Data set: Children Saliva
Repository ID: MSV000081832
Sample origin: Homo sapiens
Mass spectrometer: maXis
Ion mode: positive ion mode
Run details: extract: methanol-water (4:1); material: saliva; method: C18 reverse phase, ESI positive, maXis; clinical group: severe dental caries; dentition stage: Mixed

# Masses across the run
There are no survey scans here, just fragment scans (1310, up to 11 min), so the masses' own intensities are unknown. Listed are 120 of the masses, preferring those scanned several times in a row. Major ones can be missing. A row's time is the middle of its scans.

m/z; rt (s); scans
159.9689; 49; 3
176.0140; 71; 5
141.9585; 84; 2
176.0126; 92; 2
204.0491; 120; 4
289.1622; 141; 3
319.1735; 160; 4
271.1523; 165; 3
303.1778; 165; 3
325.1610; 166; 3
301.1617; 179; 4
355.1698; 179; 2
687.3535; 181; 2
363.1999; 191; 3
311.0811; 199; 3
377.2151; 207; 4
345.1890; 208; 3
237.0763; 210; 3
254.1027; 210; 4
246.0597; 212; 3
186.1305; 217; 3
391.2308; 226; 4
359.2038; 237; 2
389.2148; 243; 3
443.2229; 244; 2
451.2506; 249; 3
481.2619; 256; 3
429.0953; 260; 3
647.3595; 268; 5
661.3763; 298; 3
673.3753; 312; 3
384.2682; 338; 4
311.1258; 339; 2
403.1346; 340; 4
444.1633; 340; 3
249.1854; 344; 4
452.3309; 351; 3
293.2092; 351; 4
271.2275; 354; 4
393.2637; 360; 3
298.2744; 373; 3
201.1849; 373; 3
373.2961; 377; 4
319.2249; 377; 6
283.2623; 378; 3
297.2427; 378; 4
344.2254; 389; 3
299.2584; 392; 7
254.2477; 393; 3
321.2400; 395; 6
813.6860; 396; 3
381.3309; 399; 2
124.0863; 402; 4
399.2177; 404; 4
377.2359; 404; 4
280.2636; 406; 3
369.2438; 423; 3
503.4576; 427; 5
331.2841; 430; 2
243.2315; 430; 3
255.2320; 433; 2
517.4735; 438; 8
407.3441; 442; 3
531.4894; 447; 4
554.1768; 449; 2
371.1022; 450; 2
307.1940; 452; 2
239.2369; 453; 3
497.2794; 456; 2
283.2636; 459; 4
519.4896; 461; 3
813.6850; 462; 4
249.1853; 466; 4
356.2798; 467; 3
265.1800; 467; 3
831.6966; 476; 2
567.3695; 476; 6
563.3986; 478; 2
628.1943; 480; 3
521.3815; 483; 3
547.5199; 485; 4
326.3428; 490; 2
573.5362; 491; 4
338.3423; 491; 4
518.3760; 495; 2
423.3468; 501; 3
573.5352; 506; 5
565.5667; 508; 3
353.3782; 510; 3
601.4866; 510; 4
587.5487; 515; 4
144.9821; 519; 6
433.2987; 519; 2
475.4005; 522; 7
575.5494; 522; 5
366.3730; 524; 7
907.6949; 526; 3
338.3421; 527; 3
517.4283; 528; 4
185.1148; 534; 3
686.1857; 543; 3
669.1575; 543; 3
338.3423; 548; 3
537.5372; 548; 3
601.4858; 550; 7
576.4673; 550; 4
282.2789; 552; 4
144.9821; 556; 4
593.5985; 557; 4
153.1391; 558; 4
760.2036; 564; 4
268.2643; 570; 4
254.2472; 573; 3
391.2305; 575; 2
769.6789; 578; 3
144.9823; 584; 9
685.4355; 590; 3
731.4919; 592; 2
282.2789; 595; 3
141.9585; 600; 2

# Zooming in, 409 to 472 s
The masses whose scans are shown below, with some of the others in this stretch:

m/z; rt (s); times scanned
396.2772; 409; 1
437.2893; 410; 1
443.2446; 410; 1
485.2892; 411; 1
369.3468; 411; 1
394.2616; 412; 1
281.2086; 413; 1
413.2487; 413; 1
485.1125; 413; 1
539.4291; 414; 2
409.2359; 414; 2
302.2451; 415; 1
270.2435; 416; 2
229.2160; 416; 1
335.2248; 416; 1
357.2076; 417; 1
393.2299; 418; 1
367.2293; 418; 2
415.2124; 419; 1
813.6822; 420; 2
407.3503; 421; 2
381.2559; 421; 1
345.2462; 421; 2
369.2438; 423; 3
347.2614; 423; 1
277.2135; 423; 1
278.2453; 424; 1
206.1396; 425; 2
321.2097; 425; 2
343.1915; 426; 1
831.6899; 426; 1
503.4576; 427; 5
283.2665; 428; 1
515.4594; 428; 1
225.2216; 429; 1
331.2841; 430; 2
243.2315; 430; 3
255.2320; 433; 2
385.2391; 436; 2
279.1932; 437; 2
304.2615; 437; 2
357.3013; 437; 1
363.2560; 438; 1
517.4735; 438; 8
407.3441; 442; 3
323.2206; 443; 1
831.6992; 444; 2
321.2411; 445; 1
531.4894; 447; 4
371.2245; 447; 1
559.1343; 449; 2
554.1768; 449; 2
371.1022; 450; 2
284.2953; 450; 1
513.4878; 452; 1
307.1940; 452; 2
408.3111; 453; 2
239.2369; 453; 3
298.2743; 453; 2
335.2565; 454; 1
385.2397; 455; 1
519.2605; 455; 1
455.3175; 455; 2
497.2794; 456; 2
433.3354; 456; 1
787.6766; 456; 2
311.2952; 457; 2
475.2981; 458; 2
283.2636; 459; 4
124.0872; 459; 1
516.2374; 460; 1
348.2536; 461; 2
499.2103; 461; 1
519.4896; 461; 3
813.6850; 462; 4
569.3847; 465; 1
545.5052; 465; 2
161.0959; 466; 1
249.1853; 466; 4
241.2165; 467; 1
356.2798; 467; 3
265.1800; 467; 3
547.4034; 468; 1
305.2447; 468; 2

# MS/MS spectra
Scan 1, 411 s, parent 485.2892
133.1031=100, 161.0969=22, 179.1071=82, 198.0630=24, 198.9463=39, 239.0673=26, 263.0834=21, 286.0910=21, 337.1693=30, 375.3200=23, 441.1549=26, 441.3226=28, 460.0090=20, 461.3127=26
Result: Ion formula probably C29H41O6+. A better scan would help confirm this. Much of the strong signal is not assigned to this ion.

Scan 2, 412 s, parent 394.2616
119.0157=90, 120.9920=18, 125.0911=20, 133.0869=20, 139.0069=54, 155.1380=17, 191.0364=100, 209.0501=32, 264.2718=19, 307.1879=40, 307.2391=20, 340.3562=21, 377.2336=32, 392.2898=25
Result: Precursor loses NH3 to 377.2336. Ranked ion formulas (unconfirmed): C19H40NO5S+, score 0.28. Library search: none.

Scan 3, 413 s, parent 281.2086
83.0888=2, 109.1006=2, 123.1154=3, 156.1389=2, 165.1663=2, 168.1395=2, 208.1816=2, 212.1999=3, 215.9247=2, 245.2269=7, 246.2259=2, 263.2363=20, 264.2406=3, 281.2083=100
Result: The ion is C15H30NaO3+. Another ion of the same compound would help confirm this.

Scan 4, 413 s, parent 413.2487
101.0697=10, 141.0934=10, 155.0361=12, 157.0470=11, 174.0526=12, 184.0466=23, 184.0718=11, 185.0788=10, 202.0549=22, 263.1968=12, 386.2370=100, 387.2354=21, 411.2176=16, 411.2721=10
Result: Precursor loses HCN to 386.2370. Low-mass fragments fit 101.0697 C4H9N2O+. No formula scored well. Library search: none.

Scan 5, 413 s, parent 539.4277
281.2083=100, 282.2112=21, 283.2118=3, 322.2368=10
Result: Ion formula probably C30H60NaO6+. Another ion of the same compound would help confirm this.
Fragment ions:
m/z 281.2083 C15H30NaO3+

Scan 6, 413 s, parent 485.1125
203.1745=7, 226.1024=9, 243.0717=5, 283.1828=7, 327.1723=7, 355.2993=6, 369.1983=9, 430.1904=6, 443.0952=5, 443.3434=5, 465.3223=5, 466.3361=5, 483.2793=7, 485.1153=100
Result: Ion formula probably C23H21F3N2NaO3S+. Another ion of the same compound would help confirm this.

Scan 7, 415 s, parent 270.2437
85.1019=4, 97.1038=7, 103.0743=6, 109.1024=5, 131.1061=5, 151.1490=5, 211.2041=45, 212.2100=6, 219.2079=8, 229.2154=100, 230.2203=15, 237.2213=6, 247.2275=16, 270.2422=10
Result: Ion formula probably C16H32NO2+.
Fragment ions:
m/z 85.1019 C6H13+
m/z 103.0743 C5H11O2+
m/z 131.1061 C7H15O2+
m/z 151.1490 C11H19+
m/z 211.2041 C14H27O+
m/z 229.2154 C14H29O2+
m/z 270.2422 C16H32NO2+ precursor

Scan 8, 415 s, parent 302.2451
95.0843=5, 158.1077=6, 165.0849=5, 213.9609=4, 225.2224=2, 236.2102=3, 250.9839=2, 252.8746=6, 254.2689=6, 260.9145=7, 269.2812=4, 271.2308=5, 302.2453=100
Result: Ion formula probably C18H33NNaO+. Another ion of the same compound would help confirm this.

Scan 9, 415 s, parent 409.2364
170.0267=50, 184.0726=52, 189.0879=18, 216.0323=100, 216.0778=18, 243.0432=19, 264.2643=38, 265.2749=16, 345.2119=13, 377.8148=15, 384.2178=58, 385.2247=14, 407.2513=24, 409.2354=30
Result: No formula scored well. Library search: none.

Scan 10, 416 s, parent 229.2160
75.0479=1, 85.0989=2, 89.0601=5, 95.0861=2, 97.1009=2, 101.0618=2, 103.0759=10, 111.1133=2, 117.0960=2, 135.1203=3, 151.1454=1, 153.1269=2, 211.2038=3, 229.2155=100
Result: A weak lead: FA 13:0 methyl ester, C14H28O2, [M+H]+.

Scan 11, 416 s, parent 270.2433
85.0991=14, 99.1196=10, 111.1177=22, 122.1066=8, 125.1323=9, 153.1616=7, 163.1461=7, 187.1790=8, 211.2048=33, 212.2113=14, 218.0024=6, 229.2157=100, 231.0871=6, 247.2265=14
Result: The ion is C16H32NO2+.
Fragment ions:
m/z 111.1177 C8H15+
m/z 125.1323 C9H17+
m/z 211.2048 C14H27O+
m/z 229.2157 C14H29O2+

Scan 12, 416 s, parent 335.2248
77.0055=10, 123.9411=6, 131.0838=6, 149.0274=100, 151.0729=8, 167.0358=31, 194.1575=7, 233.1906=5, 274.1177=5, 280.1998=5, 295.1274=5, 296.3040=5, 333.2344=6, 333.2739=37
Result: Ion formula probably C20H31O4+. A better scan would help confirm this. Much of the strong signal is not assigned to this ion.

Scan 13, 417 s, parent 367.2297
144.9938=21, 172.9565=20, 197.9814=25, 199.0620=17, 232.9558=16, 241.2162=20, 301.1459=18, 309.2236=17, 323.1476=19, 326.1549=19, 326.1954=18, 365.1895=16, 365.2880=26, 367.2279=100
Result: Ion formula probably C24H31O3+. A better scan would help confirm this. Much of the strong signal is not assigned to this ion.

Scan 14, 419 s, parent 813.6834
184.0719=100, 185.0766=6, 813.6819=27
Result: sphingomyelin; SM 42:2;O2; C47H93N2O6P; [M+H]+. Sum composition; the individual chains are not resolved.

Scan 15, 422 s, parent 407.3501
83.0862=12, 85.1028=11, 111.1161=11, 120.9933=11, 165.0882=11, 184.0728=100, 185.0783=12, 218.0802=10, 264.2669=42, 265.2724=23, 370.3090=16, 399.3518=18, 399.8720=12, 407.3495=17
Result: Low-mass fragments fit 111.1161 C8H15+, 83.0862 C6H11+. No formula scored well. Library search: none.

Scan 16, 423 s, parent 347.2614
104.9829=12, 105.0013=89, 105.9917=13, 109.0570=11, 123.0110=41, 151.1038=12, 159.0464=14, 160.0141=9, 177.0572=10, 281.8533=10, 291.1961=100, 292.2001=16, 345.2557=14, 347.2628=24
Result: Ion formula probably C19H39O3S+. A better scan would help confirm this.

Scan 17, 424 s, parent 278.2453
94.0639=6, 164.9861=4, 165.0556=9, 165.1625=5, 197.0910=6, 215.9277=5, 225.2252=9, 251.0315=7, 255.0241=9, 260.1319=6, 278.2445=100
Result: Ion formula probably C16H33NNaO+. Another ion of the same compound would help confirm this.

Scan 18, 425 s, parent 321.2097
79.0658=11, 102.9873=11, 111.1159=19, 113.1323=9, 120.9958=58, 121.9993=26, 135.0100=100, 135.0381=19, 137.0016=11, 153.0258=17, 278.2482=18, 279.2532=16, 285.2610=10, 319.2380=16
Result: Ion C16H33O4S+, likely [M+H]+ of C16H32O4S; structure open. A better scan would help confirm this.
Fragment ions:
m/z 111.1159 C8H15+
m/z 113.1323 C8H17+
m/z 120.9958 C3H5O3S+
m/z 135.0100 C4H7O3S+

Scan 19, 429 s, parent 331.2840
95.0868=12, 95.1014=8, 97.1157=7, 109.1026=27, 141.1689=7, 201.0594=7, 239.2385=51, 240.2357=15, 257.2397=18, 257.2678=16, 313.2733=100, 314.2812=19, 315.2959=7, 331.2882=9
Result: The ion is C19H39O4+. A better scan would help confirm this.

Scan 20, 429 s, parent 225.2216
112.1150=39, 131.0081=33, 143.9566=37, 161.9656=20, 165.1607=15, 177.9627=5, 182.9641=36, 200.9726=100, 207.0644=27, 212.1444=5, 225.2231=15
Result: Ion formula probably C15H29O+. A better scan would help confirm this. Much of the strong signal is not assigned to this ion.

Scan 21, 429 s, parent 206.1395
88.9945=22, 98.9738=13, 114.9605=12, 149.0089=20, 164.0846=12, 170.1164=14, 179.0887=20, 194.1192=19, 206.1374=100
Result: Ion formula probably C9H20NO4+. A better scan would help confirm this.

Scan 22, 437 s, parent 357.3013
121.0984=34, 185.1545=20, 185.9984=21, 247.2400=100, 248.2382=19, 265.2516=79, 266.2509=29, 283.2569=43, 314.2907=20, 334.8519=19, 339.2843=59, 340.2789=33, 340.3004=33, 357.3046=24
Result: The ion is C21H41O4+. Much of the strong signal is not assigned to this ion.

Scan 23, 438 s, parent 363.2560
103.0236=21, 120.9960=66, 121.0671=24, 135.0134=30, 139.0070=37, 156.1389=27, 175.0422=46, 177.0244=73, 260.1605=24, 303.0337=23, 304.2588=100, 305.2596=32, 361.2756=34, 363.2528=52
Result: Low-mass fragments fit 156.1389 C9H18NO+. No formula scored well. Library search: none.

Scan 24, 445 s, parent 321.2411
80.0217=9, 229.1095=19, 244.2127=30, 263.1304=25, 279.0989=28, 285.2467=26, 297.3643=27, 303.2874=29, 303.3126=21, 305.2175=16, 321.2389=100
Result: Ion formula probably C18H34NaO3+. Another ion of the same compound would help confirm this. Much of the strong signal is not assigned to this ion.

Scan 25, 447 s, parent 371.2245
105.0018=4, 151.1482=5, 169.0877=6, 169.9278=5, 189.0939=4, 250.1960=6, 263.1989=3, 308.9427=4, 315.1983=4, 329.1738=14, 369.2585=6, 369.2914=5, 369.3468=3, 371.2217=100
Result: Ion formula probably C23H31O4+. A better scan would help confirm this.

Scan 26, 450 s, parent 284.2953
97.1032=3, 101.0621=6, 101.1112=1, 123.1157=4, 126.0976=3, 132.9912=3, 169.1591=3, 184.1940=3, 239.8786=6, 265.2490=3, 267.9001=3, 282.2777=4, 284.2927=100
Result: Ion formula probably C18H38NO+.

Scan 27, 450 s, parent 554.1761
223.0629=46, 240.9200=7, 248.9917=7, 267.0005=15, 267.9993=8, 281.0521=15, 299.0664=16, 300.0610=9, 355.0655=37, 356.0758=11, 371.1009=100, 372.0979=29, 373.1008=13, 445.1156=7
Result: Reads as siloxane background ion. A better scan would help confirm this.

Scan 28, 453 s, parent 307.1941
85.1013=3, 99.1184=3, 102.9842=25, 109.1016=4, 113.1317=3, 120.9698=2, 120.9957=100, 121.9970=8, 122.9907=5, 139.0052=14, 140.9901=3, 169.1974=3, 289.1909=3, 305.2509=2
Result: Ion C15H31O4S+, likely [M+H]+ of C15H30O4S; structure open. Class: Sulfonyls.
Fragment ions:
m/z 102.9842 C3H3O2S+
m/z 109.1016 C8H13+
m/z 120.9957 C3H5O3S+
m/z 139.0052 C3H7O4S+

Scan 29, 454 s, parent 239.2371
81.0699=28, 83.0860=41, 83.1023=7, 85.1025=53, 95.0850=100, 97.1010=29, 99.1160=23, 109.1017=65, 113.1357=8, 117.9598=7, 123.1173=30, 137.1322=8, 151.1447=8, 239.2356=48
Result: The ion is C16H31O+. Class: Fatty Acyls.
Fragment ions:
m/z 81.0699 C6H9+
m/z 83.0860 C6H11+
m/z 95.0850 C7H11+
m/z 97.1010 C7H13+
m/z 99.1160 C7H15+
m/z 109.1017 C8H13+
m/z 123.1173 C9H15+
m/z 137.1322 C10H17+
m/z 239.2356 C16H31O+ precursor

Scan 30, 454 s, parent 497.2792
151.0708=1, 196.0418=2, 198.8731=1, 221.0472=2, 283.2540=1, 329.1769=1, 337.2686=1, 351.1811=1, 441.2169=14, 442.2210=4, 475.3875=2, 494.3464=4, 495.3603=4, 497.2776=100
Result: Tentatively bis(2,4-ditert-butylphenyl) hydrogen phosphate, CC(C)(C)c1ccc(OP(=O)(O)Oc2ccc(C(C)(C)C)cc2C(C)(C)C)c(C(C)(C)C)c1 (C28H43O4P, [M+Na]+). Class: Organic phosphoric acids and derivatives. Another ion of the same compound would help confirm this.
Fragment ions:
m/z 441.2169 C24H35NaO4P+
m/z 497.2776 C28H43NaO4P+ precursor

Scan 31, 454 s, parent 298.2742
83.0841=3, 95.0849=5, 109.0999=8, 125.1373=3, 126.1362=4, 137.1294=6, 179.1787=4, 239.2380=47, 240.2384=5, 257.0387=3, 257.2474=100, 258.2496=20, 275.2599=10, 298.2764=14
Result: The ion is C18H36NO2+.
Fragment ions:
m/z 95.0849 C7H11+
m/z 239.2380 C16H31O+
m/z 257.2474 C16H33O2+
m/z 298.2764 C18H36NO2+ precursor

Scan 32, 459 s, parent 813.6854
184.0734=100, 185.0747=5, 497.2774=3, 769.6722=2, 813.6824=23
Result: [M+H]+ of SM 42:2;O2, C47H93N2O6P (rule-based lipid annotation).
Fragment ions:
m/z 184.0734 C5H15NO4P+
m/z 813.6824 C47H94N2O6P+ precursor

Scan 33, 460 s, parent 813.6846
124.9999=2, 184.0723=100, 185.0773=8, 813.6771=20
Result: Lipid: SM 42:2;O2 (C47H93N2O6P, [M+H]+).
Fragment ions:
m/z 184.0723 C5H15NO4P+
m/z 813.6771 C47H94N2O6P+ precursor

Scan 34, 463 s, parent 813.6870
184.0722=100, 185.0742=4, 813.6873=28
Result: SM 42:2;O2, C47H93N2O6P, [M+H]+; sphingomyelin by its class-specific fragments.
Fragment ions:
m/z 184.0722 C5H15NO4P+
m/z 813.6873 C47H94N2O6P+ precursor

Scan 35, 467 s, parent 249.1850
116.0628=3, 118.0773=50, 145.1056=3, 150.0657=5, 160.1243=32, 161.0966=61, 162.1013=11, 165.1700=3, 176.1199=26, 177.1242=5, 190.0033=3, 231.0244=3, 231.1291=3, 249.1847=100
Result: The ion is C16H25O2+.
Fragment ions:
m/z 118.0773 C9H10+•
m/z 160.1243 C12H16+•
m/z 161.0966 C11H13O+
m/z 176.1199 C12H16O+•
m/z 249.1847 C16H25O2+ precursor

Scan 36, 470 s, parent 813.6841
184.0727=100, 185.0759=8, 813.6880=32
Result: Fragments are those of a sphingomyelin. Mass fits SM 42:2;O2, C47H93N2O6P, as [M+H]+.
Fragment ions:
m/z 184.0727 C5H15NO4P+
m/z 813.6880 C47H94N2O6P+ precursor

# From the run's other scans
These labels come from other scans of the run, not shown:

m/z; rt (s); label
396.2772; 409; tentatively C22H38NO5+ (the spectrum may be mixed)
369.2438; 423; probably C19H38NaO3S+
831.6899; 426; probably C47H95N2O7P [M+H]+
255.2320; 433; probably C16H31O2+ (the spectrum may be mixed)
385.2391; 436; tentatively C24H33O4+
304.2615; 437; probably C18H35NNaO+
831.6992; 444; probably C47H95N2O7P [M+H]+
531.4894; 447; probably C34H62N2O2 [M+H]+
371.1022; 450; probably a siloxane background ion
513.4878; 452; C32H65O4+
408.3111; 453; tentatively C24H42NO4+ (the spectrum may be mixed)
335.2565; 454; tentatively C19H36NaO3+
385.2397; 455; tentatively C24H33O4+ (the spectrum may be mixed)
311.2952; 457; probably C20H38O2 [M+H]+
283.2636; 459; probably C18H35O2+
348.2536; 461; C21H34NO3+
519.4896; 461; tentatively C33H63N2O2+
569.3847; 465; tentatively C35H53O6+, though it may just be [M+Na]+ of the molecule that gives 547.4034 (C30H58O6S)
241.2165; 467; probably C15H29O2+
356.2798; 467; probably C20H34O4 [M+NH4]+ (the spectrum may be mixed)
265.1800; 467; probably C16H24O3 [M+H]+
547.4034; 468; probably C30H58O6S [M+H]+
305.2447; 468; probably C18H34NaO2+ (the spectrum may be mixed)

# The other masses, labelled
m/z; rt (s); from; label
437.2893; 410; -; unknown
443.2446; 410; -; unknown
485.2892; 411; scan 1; tentatively C29H41O6+ (the spectrum may be mixed)
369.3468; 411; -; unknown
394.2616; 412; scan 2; unknown
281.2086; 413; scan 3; probably C15H30NaO3+
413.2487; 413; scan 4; unknown
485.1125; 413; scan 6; tentatively C23H21F3N2NaO3S+
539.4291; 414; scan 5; tentatively C30H60NaO6+
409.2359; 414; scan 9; unknown
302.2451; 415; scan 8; tentatively C18H33NNaO+
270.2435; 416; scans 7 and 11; tentatively C16H32NO2+
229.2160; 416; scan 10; tentatively FA 13:0 methyl ester, C14H28O2 [M+H]+
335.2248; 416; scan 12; tentatively C20H31O4+ (the spectrum may be mixed)
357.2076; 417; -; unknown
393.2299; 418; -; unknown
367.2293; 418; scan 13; tentatively C24H31O3+ (the spectrum may be mixed)
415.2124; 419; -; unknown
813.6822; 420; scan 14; SM 42:2;O2, C47H93N2O6P [M+H]+
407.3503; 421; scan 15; unknown
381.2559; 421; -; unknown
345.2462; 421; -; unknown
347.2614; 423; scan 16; tentatively C19H39O3S+
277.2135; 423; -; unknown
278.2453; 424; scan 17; tentatively C16H33NNaO+
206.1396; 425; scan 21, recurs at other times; tentatively C9H20NO4+ (perhaps background, or a peak's tail)
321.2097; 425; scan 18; probably C16H32O4S [M+H]+
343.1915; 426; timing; probably [M+Na]+ of the molecule that gives 321.2097 (C16H32O4S)
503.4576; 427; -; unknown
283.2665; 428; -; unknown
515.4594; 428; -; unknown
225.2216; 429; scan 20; tentatively C15H29O+ (the spectrum may be mixed)
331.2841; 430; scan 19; probably C19H39O4+
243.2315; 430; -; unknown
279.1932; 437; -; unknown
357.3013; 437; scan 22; probably C21H41O4+ (the spectrum may be mixed)
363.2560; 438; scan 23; unknown
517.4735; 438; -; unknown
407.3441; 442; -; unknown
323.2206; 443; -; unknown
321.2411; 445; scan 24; tentatively C18H34NaO3+ (the spectrum may be mixed)
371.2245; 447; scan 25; tentatively C23H31O4+
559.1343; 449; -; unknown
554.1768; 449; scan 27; probably a siloxane background ion
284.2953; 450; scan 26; tentatively C18H38NO+
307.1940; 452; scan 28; probably C15H30O4S [M+H]+
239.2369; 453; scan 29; C16H31O+
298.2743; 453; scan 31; C18H36NO2+
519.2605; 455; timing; probably [M+2Na-H]+ of the molecule that gives 497.2794 (C28H43O4P), usually a lab contaminant
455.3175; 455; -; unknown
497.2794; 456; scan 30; tentatively bis(2,4-ditert-butylphenyl) hydrogen phosphate, C28H43O4P [M+Na]+, usually a lab contaminant
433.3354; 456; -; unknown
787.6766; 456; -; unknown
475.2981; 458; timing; probably [M+H]+ of the molecule that gives 497.2794 (C28H43O4P), usually a lab contaminant
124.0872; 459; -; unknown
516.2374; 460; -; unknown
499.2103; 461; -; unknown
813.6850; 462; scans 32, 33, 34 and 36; SM 42:2;O2, C47H93N2O6P [M+H]+
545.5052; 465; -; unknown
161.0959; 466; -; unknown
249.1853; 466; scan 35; C16H25O2+

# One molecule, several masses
- At 425 s, 2 masses probably come from one molecule, C16H32O4S: 321.2097 [M+H]+ and 343.1915 [M+Na]+.
- At 456 s, 3 masses probably come from one molecule, tentatively bis(2,4-ditert-butylphenyl) hydrogen phosphate (C28H43O4P), usually a lab contaminant: 497.2794 [M+Na]+, 475.2981 [M+H]+ and 519.2605 [M+2Na-H]+.